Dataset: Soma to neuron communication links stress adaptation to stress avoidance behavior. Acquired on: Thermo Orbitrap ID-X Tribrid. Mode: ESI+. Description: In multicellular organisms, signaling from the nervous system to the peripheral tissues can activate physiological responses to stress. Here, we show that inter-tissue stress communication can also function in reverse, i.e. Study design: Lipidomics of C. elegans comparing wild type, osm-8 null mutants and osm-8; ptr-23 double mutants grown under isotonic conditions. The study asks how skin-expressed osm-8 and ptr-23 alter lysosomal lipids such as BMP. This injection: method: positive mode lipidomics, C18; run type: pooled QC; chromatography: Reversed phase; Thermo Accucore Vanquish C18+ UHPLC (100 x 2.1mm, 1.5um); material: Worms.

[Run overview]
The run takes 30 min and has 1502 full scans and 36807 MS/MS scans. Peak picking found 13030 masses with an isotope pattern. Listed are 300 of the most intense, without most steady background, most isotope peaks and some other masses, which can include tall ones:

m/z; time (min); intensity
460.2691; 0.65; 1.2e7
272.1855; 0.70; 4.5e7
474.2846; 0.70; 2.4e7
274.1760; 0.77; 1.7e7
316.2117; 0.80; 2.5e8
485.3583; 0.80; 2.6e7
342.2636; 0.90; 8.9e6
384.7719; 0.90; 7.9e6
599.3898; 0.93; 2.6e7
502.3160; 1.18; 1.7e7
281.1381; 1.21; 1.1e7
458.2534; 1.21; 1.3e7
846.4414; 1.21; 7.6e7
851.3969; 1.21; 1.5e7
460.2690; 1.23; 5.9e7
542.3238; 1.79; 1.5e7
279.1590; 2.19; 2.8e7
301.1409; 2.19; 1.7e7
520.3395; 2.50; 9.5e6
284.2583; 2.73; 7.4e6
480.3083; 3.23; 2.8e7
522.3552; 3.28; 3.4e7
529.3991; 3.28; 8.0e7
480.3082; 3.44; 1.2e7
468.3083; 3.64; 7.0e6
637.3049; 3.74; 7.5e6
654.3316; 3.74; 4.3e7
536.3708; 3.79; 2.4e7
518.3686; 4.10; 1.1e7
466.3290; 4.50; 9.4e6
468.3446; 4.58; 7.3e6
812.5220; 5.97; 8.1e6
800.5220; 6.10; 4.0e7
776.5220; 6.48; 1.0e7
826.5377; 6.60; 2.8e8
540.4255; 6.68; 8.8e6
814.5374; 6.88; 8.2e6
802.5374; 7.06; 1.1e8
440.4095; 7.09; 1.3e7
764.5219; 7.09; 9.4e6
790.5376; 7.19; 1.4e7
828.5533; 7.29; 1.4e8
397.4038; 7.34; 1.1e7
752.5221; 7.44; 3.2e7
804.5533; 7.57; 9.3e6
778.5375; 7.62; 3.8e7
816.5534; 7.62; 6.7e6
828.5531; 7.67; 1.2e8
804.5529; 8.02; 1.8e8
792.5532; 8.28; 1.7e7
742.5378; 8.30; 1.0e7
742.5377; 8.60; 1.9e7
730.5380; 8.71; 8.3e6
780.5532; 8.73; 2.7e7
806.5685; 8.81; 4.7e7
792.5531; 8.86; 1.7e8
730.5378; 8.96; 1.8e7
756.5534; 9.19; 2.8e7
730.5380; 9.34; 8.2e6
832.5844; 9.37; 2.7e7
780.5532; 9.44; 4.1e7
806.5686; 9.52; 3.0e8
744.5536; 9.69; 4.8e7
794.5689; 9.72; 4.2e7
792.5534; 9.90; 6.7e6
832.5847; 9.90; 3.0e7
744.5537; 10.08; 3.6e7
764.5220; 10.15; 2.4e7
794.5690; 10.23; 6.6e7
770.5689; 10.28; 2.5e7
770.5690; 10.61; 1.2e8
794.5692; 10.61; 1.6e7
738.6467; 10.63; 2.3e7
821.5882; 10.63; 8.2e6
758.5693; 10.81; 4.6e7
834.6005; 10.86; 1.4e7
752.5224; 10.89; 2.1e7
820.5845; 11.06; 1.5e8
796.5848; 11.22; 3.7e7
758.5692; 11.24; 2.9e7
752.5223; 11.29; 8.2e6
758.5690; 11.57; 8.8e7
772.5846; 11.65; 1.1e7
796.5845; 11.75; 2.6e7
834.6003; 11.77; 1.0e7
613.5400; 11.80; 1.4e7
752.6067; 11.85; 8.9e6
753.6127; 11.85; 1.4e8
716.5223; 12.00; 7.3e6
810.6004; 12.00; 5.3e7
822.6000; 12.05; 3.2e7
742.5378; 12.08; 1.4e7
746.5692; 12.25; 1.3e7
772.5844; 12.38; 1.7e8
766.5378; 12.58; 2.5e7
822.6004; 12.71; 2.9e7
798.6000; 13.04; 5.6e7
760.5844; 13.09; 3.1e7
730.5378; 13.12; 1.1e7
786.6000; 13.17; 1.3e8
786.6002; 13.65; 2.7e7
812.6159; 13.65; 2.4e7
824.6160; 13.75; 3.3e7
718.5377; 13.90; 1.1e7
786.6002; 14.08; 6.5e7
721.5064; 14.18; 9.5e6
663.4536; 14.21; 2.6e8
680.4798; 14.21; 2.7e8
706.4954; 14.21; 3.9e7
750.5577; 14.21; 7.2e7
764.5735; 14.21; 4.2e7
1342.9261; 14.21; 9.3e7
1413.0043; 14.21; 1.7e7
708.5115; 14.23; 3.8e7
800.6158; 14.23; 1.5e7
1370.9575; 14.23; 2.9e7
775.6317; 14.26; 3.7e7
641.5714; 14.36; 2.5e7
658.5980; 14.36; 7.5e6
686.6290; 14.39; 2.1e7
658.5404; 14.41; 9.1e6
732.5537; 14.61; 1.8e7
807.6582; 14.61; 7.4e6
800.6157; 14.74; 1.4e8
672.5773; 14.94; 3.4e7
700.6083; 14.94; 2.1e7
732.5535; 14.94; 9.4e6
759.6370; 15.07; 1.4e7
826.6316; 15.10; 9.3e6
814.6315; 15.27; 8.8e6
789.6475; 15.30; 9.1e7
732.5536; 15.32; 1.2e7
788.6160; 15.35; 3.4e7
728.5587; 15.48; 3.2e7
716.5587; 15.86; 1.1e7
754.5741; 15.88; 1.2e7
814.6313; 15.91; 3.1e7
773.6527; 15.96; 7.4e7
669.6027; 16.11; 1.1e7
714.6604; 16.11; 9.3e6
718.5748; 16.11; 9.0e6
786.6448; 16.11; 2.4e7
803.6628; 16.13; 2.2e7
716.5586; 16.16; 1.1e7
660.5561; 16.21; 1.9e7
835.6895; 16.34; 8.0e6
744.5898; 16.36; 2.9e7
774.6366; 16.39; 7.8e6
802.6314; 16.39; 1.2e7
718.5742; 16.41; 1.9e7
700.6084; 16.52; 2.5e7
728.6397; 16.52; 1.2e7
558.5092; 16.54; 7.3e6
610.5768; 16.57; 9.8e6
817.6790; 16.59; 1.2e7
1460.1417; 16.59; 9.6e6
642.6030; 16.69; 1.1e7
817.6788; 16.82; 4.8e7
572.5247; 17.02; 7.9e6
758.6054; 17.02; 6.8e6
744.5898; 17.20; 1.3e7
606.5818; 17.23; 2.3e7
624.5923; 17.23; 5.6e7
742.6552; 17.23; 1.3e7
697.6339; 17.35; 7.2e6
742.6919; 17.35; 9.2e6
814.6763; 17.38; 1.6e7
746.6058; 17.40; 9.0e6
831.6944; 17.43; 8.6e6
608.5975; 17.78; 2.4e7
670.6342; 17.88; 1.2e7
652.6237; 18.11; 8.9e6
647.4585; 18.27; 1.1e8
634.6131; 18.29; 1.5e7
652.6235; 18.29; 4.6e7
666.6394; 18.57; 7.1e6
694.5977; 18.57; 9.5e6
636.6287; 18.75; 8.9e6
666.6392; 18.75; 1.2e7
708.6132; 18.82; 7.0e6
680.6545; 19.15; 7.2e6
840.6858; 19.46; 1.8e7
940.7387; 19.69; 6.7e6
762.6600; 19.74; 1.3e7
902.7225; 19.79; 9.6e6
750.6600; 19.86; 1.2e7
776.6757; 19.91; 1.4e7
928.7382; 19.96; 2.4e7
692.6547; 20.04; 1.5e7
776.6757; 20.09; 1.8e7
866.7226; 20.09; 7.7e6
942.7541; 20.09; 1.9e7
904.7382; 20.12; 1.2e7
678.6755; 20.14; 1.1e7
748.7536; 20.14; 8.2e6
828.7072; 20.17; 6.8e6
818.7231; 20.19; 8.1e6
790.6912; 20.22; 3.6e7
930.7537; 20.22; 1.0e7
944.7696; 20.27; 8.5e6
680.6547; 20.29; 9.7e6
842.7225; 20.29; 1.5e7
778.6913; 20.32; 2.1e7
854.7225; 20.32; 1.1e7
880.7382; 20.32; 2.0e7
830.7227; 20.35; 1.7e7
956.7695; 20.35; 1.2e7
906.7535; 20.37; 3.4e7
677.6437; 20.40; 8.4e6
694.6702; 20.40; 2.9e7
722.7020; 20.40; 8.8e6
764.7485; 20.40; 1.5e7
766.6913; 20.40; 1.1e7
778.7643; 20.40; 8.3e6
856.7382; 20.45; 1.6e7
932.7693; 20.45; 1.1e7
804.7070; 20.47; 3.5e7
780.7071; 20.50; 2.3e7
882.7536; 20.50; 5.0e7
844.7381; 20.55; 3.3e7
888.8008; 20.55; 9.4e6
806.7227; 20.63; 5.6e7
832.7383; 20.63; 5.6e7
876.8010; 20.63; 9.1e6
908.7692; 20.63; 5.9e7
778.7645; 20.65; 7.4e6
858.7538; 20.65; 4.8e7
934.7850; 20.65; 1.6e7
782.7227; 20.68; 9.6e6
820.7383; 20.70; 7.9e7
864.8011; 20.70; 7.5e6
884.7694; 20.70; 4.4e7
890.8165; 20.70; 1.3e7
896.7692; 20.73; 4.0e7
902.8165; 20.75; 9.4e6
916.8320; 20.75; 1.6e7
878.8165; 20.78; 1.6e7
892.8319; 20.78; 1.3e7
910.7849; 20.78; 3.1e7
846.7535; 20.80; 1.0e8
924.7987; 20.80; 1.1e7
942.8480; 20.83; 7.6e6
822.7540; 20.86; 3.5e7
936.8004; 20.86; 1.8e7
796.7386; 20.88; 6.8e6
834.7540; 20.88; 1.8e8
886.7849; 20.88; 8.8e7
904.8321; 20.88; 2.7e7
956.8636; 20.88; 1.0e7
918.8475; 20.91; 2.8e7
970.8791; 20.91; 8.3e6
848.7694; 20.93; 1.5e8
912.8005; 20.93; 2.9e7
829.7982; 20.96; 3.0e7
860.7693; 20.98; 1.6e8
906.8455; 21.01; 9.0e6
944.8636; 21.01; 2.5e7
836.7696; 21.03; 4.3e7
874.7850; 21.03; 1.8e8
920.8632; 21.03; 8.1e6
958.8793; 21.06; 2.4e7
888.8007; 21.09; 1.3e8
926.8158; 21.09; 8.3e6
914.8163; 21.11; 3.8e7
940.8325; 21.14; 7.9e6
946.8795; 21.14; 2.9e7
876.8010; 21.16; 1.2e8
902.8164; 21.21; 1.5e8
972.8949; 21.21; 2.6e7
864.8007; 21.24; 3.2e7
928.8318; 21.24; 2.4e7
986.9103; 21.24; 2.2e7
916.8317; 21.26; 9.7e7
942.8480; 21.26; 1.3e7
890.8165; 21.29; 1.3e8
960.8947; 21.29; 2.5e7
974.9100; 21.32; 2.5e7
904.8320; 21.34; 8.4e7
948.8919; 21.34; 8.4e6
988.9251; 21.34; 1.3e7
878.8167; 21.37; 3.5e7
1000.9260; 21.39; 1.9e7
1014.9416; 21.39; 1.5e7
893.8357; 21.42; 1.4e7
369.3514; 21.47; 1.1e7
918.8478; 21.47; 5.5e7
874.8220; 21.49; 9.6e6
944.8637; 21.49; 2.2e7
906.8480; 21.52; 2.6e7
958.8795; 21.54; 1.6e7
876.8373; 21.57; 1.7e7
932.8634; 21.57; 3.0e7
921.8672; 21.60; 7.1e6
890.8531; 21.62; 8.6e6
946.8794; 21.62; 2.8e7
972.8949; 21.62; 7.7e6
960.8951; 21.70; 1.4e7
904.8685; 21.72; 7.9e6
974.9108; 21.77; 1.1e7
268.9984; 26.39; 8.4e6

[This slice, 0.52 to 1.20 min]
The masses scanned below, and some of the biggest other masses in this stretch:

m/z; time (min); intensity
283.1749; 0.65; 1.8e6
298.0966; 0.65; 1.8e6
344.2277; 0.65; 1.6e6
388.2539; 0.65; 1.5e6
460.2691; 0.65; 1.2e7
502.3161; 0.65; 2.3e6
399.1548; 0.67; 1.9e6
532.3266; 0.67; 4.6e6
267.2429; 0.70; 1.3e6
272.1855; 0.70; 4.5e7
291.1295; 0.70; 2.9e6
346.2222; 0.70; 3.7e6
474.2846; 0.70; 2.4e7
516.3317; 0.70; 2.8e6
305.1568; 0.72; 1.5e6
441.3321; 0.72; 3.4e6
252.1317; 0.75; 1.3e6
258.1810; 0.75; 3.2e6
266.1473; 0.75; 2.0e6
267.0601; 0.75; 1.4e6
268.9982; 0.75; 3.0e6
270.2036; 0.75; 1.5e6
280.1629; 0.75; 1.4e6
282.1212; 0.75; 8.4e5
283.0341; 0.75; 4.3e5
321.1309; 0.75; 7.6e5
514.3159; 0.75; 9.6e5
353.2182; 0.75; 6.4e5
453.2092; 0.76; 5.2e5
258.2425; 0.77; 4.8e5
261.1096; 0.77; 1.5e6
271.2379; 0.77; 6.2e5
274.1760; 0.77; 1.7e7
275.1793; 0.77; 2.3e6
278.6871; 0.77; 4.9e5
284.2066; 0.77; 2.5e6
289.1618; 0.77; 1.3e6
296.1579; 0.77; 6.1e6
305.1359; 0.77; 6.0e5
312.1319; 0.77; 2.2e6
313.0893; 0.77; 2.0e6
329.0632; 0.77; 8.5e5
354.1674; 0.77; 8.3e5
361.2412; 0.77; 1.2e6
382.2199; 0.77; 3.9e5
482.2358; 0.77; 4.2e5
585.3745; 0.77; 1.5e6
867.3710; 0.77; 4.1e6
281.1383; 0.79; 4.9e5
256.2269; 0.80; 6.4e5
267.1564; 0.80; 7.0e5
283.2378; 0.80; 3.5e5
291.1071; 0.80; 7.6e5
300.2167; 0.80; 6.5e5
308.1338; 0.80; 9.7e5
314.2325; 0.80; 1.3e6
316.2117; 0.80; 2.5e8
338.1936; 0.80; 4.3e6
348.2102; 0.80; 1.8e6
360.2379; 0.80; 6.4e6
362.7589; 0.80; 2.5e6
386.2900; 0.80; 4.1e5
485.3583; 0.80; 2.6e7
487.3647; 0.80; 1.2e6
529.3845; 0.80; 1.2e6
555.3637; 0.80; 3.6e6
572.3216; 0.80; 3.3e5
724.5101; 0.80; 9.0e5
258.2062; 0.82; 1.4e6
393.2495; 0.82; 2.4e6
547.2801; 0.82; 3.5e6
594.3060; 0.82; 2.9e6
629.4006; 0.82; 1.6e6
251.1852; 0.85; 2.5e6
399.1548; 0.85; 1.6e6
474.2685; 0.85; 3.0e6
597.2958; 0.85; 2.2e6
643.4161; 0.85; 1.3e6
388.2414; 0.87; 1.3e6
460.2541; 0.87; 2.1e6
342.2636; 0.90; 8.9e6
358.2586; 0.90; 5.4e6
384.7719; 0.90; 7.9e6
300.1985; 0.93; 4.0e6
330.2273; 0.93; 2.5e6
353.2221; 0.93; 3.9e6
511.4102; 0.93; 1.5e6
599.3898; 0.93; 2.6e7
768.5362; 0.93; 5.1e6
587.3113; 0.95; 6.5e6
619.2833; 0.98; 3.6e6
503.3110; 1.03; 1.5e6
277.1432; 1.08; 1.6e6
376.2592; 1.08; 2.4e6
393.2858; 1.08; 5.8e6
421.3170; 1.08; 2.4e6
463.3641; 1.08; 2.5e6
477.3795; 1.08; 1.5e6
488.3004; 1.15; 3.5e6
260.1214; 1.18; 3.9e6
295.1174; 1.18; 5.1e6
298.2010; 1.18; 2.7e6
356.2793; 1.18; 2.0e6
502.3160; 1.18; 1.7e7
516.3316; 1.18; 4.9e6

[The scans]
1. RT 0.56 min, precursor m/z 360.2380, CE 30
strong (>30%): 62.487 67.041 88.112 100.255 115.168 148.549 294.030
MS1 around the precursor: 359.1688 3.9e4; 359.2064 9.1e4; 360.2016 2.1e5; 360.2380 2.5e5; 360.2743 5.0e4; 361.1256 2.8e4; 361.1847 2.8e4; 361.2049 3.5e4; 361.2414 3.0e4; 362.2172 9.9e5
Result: Best ion formula, uncertain: C18H34NO6+. A better scan would help confirm this. Much of the strong signal is not assigned to this ion. The spectrum may be mixed.

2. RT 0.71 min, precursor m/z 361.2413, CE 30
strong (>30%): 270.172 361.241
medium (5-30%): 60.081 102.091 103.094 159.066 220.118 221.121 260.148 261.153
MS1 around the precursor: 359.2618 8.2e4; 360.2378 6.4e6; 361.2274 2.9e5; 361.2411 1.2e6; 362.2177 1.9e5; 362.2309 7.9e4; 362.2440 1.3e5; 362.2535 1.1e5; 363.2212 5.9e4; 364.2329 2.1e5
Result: Ion formula C18H34NO6+; adduct and structure open. What was isolated is the M+1 isotope of that ion.

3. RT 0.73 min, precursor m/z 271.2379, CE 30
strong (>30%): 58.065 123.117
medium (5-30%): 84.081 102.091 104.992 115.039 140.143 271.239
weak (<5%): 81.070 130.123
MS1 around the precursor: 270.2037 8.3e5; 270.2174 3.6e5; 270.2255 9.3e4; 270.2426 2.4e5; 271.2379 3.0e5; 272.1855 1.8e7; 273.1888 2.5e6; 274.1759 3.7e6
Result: Likely formula C15H30N2O2 ([M+H]+, ion C15H31N2O2+). (p = 0.89) The spectrum may be mixed.
Fragment ions:
- 271.239 C15H31N2O2+ (precursor)
- 140.143 C9H18N+
- 130.123 C7H16NO+
- 123.117 C9H15+
- 102.091 C5H12NO+
- 84.081 C5H10N+
- 81.070 C6H9+
- 58.065 C3H8N+

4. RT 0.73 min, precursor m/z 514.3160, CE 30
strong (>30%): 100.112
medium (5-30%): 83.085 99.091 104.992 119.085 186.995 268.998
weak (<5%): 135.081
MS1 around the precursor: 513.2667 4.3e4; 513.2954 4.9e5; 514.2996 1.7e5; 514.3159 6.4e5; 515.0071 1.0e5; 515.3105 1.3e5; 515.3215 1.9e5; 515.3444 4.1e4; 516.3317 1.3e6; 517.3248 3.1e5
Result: Best ion formula, uncertain: C30H44NO6+. A better scan would help confirm this. (p = 0.79).
Fragment ions:
- 135.081 C9H11O+
- 119.085 C9H11+
- 100.112 C6H14N+
- 83.085 C6H11+

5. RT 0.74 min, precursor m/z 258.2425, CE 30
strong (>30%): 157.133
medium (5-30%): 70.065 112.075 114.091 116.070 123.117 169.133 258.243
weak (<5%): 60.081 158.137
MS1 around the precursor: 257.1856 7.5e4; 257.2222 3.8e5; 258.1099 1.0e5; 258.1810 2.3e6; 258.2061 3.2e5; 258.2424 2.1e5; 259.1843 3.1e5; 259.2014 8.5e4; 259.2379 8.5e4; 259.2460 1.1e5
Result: Small ions: 116.070 C5H10NO2+, 114.091 C6H12NO+, 70.065 C4H8N+. No formula scored well. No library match. The spectrum may be mixed.

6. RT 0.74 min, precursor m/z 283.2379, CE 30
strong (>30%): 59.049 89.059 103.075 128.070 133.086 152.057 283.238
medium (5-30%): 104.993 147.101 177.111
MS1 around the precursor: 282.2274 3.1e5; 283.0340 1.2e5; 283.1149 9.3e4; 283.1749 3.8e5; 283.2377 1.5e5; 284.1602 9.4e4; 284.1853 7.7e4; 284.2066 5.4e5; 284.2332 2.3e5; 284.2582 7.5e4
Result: Best ion formula, uncertain: C16H31N2O2+. This ion alone may not settle the call. (p = 0.68) The spectrum may be mixed.
Fragment ions:
- 283.238 C16H31N2O2+ (precursor)
- 128.070 C6H10NO2+
- 103.075 C5H11O2+
- 59.049 C3H7O+

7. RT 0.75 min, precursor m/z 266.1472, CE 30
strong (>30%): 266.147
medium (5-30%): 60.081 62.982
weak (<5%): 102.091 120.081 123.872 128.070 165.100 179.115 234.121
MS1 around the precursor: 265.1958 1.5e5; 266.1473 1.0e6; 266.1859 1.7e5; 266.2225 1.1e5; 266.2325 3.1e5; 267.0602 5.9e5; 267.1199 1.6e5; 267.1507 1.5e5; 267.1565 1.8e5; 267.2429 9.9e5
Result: Neutral losses: CH4O to 234.121. Small ions: 128.070 C6H10NO2+, 102.091 C5H12NO+, 60.081 C3H10N+. No formula scored well. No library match.

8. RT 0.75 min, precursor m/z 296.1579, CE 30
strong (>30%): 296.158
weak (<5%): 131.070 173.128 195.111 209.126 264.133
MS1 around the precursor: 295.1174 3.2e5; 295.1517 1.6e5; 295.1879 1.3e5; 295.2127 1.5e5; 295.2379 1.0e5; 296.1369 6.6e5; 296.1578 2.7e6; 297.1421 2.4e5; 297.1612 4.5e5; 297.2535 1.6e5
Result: Best ion formula, uncertain: C12H23N3NaO4+. (p = 0.54).
Fragment ions:
- 296.158 C12H23N3NaO4+ (precursor)
- 209.126 C9H18N2NaO2+
- 195.111 C8H16N2NaO2+
- 173.128 C8H17N2O2+
- 131.070 C6H11O3+

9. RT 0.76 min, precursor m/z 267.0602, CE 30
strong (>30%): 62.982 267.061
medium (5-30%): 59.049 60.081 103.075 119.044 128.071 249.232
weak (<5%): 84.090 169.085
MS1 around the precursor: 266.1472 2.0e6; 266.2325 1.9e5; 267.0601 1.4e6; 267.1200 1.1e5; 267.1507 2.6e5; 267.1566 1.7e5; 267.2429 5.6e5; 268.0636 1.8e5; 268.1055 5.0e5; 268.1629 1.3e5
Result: Small ions: 128.071 C6H10NO2+, 103.075 C5H11O2+, 60.081 C3H10N+, 59.049 C3H7O+. No formula scored well. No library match.

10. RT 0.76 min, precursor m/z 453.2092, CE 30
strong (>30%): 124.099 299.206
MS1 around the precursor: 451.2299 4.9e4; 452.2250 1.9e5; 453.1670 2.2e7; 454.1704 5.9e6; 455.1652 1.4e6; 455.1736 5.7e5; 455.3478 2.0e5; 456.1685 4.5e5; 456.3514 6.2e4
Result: Ion formula C18H38KO10+; adduct and structure open. This ion alone may not settle the call. The spectrum may be mixed.

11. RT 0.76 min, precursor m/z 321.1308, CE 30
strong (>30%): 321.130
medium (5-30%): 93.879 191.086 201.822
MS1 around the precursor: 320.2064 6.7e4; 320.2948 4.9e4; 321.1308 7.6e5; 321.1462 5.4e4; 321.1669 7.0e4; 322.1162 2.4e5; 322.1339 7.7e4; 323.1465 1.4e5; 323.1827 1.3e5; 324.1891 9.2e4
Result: Ion formula C12H26KO7+; adduct and structure open. This ion alone may not settle the call.

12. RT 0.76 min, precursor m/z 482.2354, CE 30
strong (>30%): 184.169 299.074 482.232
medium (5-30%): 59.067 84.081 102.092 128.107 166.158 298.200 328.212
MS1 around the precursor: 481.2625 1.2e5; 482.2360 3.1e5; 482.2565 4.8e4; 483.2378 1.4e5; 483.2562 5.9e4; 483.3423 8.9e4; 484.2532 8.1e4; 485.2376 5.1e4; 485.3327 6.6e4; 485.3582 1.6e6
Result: Small ions: 166.158 C11H20N+, 128.107 C7H14NO+, 102.092 C5H12NO+, 84.081 C5H10N+. No formula scored well. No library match.

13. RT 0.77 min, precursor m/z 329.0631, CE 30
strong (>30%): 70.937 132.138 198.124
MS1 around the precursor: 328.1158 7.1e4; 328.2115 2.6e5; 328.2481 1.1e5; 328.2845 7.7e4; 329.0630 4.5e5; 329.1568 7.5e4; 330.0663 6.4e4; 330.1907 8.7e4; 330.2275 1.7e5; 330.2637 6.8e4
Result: Ion formula C12H18KO8+; adduct and structure open. This ion alone may not settle the call.

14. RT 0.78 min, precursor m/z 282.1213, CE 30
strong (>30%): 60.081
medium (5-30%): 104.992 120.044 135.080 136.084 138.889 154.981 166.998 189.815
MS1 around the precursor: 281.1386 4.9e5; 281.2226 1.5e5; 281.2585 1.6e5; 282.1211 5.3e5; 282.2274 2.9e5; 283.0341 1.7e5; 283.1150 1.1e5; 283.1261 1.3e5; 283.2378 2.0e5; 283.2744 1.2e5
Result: Small ions: 135.080 C9H11O+, 60.081 C3H10N+. Tentative formulas, best first: C14H17N3NaO2+, score 0.09. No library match.

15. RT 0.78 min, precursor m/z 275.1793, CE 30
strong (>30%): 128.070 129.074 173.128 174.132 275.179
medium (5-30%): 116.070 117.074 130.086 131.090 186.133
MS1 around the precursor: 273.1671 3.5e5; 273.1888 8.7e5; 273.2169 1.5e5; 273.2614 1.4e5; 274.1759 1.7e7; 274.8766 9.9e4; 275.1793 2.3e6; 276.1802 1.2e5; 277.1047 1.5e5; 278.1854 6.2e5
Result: Best ion formula, uncertain: C12H24N3O4+. What was isolated is the M+1 isotope of that ion. (p = 0.79)

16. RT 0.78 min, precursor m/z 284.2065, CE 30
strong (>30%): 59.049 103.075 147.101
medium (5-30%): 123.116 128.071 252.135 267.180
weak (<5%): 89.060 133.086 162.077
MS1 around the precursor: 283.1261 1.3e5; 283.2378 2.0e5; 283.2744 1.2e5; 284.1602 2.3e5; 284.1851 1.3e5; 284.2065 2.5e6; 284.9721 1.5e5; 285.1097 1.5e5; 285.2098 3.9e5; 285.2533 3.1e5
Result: Likely 2,5,8,11,14,17-Hexaoxaoctadecane, COCCOCCOCCOCCOCCOC (C12H26O6, [M+NH4]+). (p = 0.84). Class: Organooxygen compounds.
Fragment ions:
- 267.180 C12H27O6+
- 147.101 C7H15O3+ from *CCOCCOCCOC
- 133.086 C6H13O3+ from *COCCOCCOC
- 123.116 C9H15+
- 103.075 C5H11O2+ from *CCOCCOC
- 59.049 C3H7O+
Candidates for C12H26O6 [M+NH4]+, with the chance of each:
- 0.84 2,5,8,11,14,17-Hexaoxaoctadecane, COCCOCCOCCOCCOCCOC
- 0.16 other

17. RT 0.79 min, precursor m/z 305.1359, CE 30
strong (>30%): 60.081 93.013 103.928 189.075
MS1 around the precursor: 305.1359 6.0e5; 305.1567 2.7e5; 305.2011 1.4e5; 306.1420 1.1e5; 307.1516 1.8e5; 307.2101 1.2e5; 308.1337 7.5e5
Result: Comes out with scan 16, and together they fit one molecule, C12H26O6, as [M+NH4]+ there and [M+K]+ here. That would make the ion C12H26KO6+.

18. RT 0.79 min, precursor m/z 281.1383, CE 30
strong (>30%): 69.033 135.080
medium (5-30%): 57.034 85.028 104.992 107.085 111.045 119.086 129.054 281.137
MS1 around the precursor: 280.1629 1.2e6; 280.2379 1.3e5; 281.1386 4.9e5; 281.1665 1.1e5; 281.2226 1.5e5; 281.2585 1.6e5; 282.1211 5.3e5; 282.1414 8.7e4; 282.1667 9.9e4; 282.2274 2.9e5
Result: Ion formula C15H21O5+; adduct and structure open. (p = 1.00).
Fragment ions:
- 281.137 C15H21O5+ (precursor)
- 135.080 C9H11O+
- 129.054 C6H9O3+
- 111.045 C6H7O2+
- 107.085 C8H11+
- 85.028 C4H5O2+
- 69.033 C4H5O+
- 57.034 C3H5O+
Candidates for C15H22O6 [M+H-H2O]+, with the chance of each:
- 0.27 Cc1ccc(C2OC(CO)C(O)C(C(O)CO)O2)cc1C
- 0.09 Cc1ccc(C2OCC(O)C(C(O)C(O)CO)O2)cc1C
- 0.07 Cc1ccc(C2OCC(O)C(C(O)C(O)CO)O2)c(C)c1
- 0.57 other

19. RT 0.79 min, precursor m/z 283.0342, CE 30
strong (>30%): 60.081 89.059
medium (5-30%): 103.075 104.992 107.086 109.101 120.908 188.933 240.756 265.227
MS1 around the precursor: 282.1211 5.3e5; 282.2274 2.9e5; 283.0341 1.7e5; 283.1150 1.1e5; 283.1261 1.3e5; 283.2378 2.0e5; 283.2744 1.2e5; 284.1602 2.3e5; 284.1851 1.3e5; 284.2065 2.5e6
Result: Small ions: 103.075 C5H11O2+, 89.059 C4H9O2+, 60.081 C3H10N+. No formula scored well. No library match. The spectrum may be mixed.

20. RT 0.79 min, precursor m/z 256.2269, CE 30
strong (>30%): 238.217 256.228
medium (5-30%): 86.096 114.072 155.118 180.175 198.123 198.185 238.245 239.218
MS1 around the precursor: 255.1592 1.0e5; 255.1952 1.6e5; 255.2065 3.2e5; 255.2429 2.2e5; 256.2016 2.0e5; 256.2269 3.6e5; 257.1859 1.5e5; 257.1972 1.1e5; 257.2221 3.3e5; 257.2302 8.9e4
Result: Ion formula C15H30NO2+; adduct and structure open. (p = 0.98).
Fragment ions:
- 256.228 C15H30NO2+ (precursor)
- 238.217 C15H28NO+
- 198.185 C12H24NO+
- 180.175 C12H22N+
- 86.096 C5H12N+

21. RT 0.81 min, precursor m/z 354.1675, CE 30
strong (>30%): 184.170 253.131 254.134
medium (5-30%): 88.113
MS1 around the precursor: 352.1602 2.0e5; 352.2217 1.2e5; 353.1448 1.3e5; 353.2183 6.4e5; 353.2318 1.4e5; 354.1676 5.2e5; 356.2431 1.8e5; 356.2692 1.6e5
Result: Best ion formula, uncertain: C16H29KNO5+. This ion alone may not settle the call.

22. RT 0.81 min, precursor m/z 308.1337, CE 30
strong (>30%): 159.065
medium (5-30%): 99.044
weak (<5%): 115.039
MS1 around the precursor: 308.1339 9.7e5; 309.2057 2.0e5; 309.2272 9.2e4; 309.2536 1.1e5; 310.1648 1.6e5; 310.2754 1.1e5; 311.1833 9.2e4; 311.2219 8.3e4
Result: Appears at about the same time as scan 13, and the two masses fit one molecule, C12H18O8, as [M+K]+ there and [M+NH4]+ here. So this ion is probably C12H22NO8+.
Fragment ions:
- 159.065 C7H11O4+
- 115.039 C5H7O3+
- 99.044 C5H7O2+
Candidates for C12H18O8 [M+NH4]+, with the chance of each:
- 0.11 2,3-diacetyloxypropyl 2-acetyloxypropanoate, CC(=O)OCC(COC(=O)C(C)OC(C)=O)OC(C)=O
- 0.08 2-(3-acetyloxypropanoyloxy)ethyl 3-acetyloxypropanoate, CC(=O)OCCC(=O)OCCOC(=O)CCOC(C)=O
- 0.03 CC(=O)OCC(COC(C)=O)OC(=O)C(C)OC(C)=O (in silico)
- 0.03 5-(1,3-diacetyloxypropan-2-yloxy)-5-oxopentanoic acid, CC(=O)OCC(COC(C)=O)OC(=O)CCCC(=O)O
- 0.75 other

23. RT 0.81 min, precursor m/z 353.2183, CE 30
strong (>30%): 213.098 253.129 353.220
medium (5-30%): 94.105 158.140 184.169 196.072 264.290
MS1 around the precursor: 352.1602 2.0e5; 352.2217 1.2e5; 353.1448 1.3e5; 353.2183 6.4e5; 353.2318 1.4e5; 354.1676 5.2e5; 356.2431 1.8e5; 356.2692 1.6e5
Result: Small ions: 158.140 C6H16N5+. Tentative formulas, best first: C17H29N4O4+, score 0.36. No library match.

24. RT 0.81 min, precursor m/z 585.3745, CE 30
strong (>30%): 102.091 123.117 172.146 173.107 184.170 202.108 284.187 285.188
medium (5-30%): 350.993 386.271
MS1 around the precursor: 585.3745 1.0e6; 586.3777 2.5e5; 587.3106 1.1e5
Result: Small ions: 173.107 C11H13N2+, 123.117 C9H15+, 102.091 C5H12NO+. No formula scored well. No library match.

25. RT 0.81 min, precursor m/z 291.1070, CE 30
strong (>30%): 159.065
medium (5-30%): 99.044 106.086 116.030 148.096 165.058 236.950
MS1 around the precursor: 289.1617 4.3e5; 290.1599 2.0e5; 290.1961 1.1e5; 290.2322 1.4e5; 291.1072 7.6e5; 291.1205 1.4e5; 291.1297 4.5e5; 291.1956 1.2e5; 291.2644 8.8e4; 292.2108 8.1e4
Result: Elutes with scan 22, and together they fit one molecule, C12H18O8, as [M+NH4]+ there and [M+H]+ here. So this ion is probably C12H19O8+.
Fragment ions:
- 159.065 C7H11O4+
- 99.044 C5H7O2+

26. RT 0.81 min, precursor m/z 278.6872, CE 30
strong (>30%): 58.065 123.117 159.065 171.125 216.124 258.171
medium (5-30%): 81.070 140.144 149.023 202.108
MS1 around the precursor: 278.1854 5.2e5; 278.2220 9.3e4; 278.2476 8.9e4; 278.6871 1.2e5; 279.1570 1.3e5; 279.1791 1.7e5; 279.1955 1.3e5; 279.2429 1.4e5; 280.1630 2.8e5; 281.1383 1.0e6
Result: Small ions: 58.065 C3H8N+. No formula scored well. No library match. The spectrum may be mixed.

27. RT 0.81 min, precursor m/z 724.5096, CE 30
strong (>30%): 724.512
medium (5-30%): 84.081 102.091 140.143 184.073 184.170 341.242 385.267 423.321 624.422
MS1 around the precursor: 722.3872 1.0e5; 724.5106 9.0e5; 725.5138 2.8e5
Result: Small ions: 140.143 C9H18N+, 102.091 C5H12NO+, 84.081 C5H10N+. No formula scored well. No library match.

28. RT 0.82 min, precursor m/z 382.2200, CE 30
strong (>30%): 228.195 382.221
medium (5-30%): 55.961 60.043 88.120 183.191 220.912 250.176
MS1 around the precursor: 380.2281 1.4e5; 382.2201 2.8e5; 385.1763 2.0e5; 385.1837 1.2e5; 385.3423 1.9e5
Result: Likely formula C18H33NO6 ([M+Na]+, ion C18H33NNaO6+). This ion alone may not settle the call. (p = 0.81).
Fragment ions:
- 382.221 C18H33NNaO6+ (precursor)
- 250.176 C13H25NNaO2+
- 228.195 C13H26NO2+

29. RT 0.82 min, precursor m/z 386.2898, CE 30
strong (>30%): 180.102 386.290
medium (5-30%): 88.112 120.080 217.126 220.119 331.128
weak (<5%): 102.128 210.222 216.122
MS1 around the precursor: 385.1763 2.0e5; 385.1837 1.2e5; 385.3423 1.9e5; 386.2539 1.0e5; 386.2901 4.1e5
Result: Best ion formula, uncertain: C21H40NO5+. (p = 0.54).
Fragment ions:
- 386.290 C21H40NO5+ (precursor)
- 216.122 C10H18NO4+
- 210.222 C14H28N+
- 180.102 C10H14NO2+
- 120.080 C8H10N+
- 102.128 C6H16N+
- 88.112 C5H14N+

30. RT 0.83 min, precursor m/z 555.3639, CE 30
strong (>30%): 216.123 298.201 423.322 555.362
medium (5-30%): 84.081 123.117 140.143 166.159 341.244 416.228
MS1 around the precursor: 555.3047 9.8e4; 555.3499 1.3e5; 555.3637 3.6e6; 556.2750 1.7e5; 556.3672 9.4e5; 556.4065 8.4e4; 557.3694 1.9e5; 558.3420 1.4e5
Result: Likely formula C29H50N2O8 ([M+H]+, ion C29H51N2O8+). A better scan would help confirm this. (p = 0.83).
Fragment ions:
- 555.362 C29H51N2O8+ (precursor)
- 423.322 C24H43N2O4+
- 341.244 C18H33N2O4+
- 298.201 C16H28NO4+
- 216.123 C10H18NO4+
- 166.159 C11H20N+
- 140.143 C9H18N+
- 123.117 C9H15+
- 84.081 C5H10N+

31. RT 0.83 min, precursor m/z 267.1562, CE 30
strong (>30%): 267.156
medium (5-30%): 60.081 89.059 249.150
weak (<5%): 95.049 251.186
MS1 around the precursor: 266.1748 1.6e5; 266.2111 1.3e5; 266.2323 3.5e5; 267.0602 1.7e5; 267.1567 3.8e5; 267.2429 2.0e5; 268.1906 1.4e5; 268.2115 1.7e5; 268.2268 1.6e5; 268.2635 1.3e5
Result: Small ions: 89.059 C4H9O2+, 60.081 C3H10N+. No formula scored well. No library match. The spectrum may be mixed.

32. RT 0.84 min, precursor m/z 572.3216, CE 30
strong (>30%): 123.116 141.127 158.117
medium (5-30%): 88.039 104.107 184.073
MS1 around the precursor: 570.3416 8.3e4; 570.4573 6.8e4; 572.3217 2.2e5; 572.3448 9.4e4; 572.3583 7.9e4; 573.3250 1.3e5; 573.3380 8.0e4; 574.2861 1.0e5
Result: Tentative formulas, best first: C32H46NO8+, score 0.89. Under C32H46NO8+: assigned ions: 158.117 C8H16NO2+, 141.127 C9H17O+, 123.116 C9H15+, 104.107 C5H14NO+, 88.039 C3H6NO2+. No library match.

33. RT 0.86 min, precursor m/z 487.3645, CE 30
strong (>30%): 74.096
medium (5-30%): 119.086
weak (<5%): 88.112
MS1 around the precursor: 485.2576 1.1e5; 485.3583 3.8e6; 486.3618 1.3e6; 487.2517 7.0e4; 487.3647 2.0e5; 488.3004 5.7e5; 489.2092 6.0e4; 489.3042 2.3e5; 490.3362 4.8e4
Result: Best ion formula, uncertain: C26H49N2O6+. What was isolated is the M+2 isotope of that ion. (p = 0.53)

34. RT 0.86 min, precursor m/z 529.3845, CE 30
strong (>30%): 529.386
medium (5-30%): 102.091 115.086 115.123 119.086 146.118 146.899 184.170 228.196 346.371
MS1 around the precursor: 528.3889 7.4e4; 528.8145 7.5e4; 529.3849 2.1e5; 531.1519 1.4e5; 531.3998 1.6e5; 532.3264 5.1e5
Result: Ion formula C28H53N2O7+; adduct and structure open. (p = 0.97).
Fragment ions:
- 529.386 C28H53N2O7+ (precursor)
- 228.196 C13H26NO2+
- 184.170 C11H22NO+
- 146.118 C7H16NO2+
- 119.086 C9H11+
- 115.123 C6H15N2+
- 115.086 C5H11N2O+
- 102.091 C5H12NO+

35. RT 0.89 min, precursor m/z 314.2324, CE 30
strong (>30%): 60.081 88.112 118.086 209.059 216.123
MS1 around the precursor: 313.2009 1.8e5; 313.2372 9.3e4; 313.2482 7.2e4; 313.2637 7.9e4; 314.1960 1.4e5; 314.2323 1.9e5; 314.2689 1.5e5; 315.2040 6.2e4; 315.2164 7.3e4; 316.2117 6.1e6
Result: Ion formula C17H32NO4+; adduct and structure open. (p = 0.90).
Fragment ions:
- 216.123 C10H18NO4+
- 118.086 C5H12NO2+
- 88.112 C5H14N+
- 60.081 C3H10N+

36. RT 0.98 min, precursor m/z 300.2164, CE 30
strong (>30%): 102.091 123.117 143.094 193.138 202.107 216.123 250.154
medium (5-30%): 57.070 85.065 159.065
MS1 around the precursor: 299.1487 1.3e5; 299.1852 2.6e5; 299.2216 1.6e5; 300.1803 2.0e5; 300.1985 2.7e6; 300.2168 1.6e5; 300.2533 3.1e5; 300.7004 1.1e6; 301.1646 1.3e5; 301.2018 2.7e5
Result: Best ion formula, uncertain: C16H30NO4+. A better scan would help confirm this. (p = 0.73) The spectrum may be mixed.
Fragment ions:
- 216.123 C10H18NO4+
- 202.107 C9H16NO4+
- 159.065 C7H11O4+
- 123.117 C9H15+
- 102.091 C5H12NO+
- 85.065 C5H9O+
- 57.070 C4H9+

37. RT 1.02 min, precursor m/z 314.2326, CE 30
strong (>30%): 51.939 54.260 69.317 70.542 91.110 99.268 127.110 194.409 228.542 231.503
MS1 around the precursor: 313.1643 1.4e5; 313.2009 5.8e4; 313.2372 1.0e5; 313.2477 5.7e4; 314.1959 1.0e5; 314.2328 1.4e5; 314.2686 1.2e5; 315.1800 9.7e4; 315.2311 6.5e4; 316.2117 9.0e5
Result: Ion formula C17H32NO4+; adduct and structure open. A better scan would help confirm this. Much of the strong signal is not assigned to this ion. The spectrum may be mixed.

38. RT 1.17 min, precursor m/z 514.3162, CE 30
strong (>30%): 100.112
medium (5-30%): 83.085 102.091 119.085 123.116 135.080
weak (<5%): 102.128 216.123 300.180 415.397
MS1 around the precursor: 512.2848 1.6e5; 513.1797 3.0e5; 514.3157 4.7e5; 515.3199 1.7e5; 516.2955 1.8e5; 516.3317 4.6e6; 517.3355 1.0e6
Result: Best ion formula, uncertain: C30H44NO6+. A better scan would help confirm this. (p = 0.79).
Fragment ions:
- 300.180 C15H26NO5+
- 216.123 C10H18NO4+
- 135.080 C9H11O+
- 123.116 C9H15+
- 119.085 C9H11+
- 102.128 C6H16N+
- 102.091 C5H12NO+
- 100.112 C6H14N+
- 83.085 C6H11+

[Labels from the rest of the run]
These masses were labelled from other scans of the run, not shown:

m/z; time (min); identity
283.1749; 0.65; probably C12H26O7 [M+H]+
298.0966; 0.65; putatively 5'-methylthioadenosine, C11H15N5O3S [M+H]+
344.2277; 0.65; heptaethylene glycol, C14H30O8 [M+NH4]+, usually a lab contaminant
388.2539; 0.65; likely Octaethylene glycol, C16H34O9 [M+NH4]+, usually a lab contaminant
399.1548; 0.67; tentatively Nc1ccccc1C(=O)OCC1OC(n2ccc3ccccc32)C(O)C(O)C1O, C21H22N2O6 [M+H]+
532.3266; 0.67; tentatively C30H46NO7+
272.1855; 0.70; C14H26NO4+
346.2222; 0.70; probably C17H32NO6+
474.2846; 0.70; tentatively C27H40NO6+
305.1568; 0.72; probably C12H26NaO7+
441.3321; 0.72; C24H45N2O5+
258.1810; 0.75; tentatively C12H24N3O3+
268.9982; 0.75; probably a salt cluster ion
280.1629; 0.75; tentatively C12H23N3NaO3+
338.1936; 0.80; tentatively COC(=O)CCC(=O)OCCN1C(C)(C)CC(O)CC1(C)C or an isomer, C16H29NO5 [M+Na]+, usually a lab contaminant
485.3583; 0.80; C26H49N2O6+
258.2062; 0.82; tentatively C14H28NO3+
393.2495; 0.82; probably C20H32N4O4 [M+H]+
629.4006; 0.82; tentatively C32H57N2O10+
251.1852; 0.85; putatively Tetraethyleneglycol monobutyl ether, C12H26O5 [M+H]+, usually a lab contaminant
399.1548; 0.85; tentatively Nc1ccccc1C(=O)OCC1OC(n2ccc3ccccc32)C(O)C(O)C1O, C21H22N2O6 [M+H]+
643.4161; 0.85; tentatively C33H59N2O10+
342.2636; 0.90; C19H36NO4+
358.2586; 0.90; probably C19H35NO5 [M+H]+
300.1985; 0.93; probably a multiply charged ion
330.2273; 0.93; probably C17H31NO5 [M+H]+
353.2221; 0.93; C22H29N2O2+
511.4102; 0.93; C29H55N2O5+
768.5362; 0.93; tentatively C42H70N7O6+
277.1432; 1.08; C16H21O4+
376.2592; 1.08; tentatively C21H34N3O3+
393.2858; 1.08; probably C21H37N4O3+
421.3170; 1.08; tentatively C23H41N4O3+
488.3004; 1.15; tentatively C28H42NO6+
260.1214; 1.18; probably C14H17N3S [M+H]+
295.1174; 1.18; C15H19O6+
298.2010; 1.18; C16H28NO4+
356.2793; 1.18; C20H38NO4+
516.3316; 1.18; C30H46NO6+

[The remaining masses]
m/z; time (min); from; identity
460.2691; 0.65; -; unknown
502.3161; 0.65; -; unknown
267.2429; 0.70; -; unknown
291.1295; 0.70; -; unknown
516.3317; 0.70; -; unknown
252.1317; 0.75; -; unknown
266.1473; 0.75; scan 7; unknown
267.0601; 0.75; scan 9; unknown
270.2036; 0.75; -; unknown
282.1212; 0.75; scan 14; unknown
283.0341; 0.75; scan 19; unknown
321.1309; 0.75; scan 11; probably C12H26KO7+
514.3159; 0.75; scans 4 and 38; tentatively C30H44NO6+
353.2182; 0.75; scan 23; unknown
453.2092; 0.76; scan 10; probably C18H38KO10+ (the spectrum may be mixed)
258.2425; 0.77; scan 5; unknown
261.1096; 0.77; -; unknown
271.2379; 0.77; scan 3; probably C15H30N2O2 [M+H]+ (the spectrum may be mixed)
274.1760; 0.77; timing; probably [M+H]+ of the molecule that gives 296.1579 (tentatively C12H23N3O4)
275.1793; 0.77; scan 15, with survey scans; probably an isotope peak of 274.1760
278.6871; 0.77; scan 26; unknown
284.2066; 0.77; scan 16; likely 2,5,8,11,14,17-Hexaoxaoctadecane, C12H26O6 [M+NH4]+, usually a lab contaminant
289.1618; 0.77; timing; probably [M+Na]+ of the molecule that gives 284.2066 (likely 2,5,8,11,14,17-Hexaoxaoctadecane), usually a lab contaminant
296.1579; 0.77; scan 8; tentatively C12H23N3NaO4+, which with 274.1760 and 312.1319 fits [M+Na]+ of C12H23N3O4
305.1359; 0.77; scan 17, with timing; probably [M+K]+ of the molecule that gives 284.2066 (likely 2,5,8,11,14,17-Hexaoxaoctadecane), usually a lab contaminant
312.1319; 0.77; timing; probably [M+K]+ of the molecule that gives 296.1579 (tentatively C12H23N3O4)
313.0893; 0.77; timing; probably [M+Na]+ of the molecule that gives 308.1338 (C12H18O8)
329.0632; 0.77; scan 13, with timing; probably [M+K]+ of the molecule that gives 308.1338 (C12H18O8)
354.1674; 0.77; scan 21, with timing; probably [M+K]+ of the molecule that gives 338.1936 (tentatively COC(=O)CCC(=O)OCCN1C(C)(C)CC(O)CC1(C)C or an isomer), usually a lab contaminant
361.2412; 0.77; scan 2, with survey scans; probably an isotope peak of 360.2379
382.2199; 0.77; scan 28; probably C18H33NO6 [M+Na]+
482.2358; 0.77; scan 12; unknown
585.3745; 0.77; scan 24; unknown
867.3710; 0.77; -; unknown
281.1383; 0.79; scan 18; C15H21O5+
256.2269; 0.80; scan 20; C15H30NO2+
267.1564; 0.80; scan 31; unknown
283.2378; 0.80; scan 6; tentatively C16H31N2O2+ (the spectrum may be mixed)
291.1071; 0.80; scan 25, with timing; probably [M+H]+ of the molecule that gives 308.1338 (C12H18O8)
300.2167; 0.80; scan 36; tentatively C16H30NO4+ (the spectrum may be mixed)
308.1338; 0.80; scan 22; probably C12H18O8 [M+NH4]+
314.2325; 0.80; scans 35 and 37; C17H32NO4+
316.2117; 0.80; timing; probably [M+H]+ of the molecule that gives 338.1936 (tentatively COC(=O)CCC(=O)OCCN1C(C)(C)CC(O)CC1(C)C or an isomer), usually a lab contaminant
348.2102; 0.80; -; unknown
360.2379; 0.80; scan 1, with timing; probably [M+H]+ of the molecule that gives 382.2199 (C18H33NO6)
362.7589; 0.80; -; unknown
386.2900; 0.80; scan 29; tentatively C21H40NO5+
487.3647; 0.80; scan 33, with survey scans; probably an isotope peak of 485.3583
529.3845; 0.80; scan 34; C28H53N2O7+
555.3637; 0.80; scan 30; probably C29H50N2O8 [M+H]+
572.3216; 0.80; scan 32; unknown
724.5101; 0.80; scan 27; unknown
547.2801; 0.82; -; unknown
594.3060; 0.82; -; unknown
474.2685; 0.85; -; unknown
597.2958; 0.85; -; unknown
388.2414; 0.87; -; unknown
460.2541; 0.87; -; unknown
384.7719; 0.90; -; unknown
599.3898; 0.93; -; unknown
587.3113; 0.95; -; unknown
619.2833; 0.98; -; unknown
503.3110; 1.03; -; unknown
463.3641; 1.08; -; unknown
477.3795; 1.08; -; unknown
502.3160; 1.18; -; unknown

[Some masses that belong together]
- At 0.77 min, 3 masses probably come from one molecule, likely 2,5,8,11,14,17-Hexaoxaoctadecane (C12H26O6), usually a lab contaminant: 284.2066 [M+NH4]+, 289.1618 [M+Na]+ and 305.1359 [M+K]+.
- At 0.77 min, 2 masses probably come from one molecule, C18H33NO6: 382.2199 [M+Na]+ and 360.2379 [M+H]+.
- At 0.77 min, 3 masses probably come from one molecule, C12H23N3O4: 296.1579 [M+Na]+, 274.1760 [M+H]+ and 312.1319 [M+K]+.
- At 0.80 min, 3 masses probably come from one molecule, tentatively COC(=O)CCC(=O)OCCN1C(C)(C)CC(O)CC1(C)C or an isomer (C16H29NO5), usually a lab contaminant: 338.1936 [M+Na]+, 316.2117 [M+H]+ and 354.1674 [M+K]+.
- At 0.80 min, 4 masses probably come from one molecule, C12H18O8: 308.1338 [M+NH4]+, 291.1071 [M+H]+, 313.0893 [M+Na]+ and 329.0632 [M+K]+.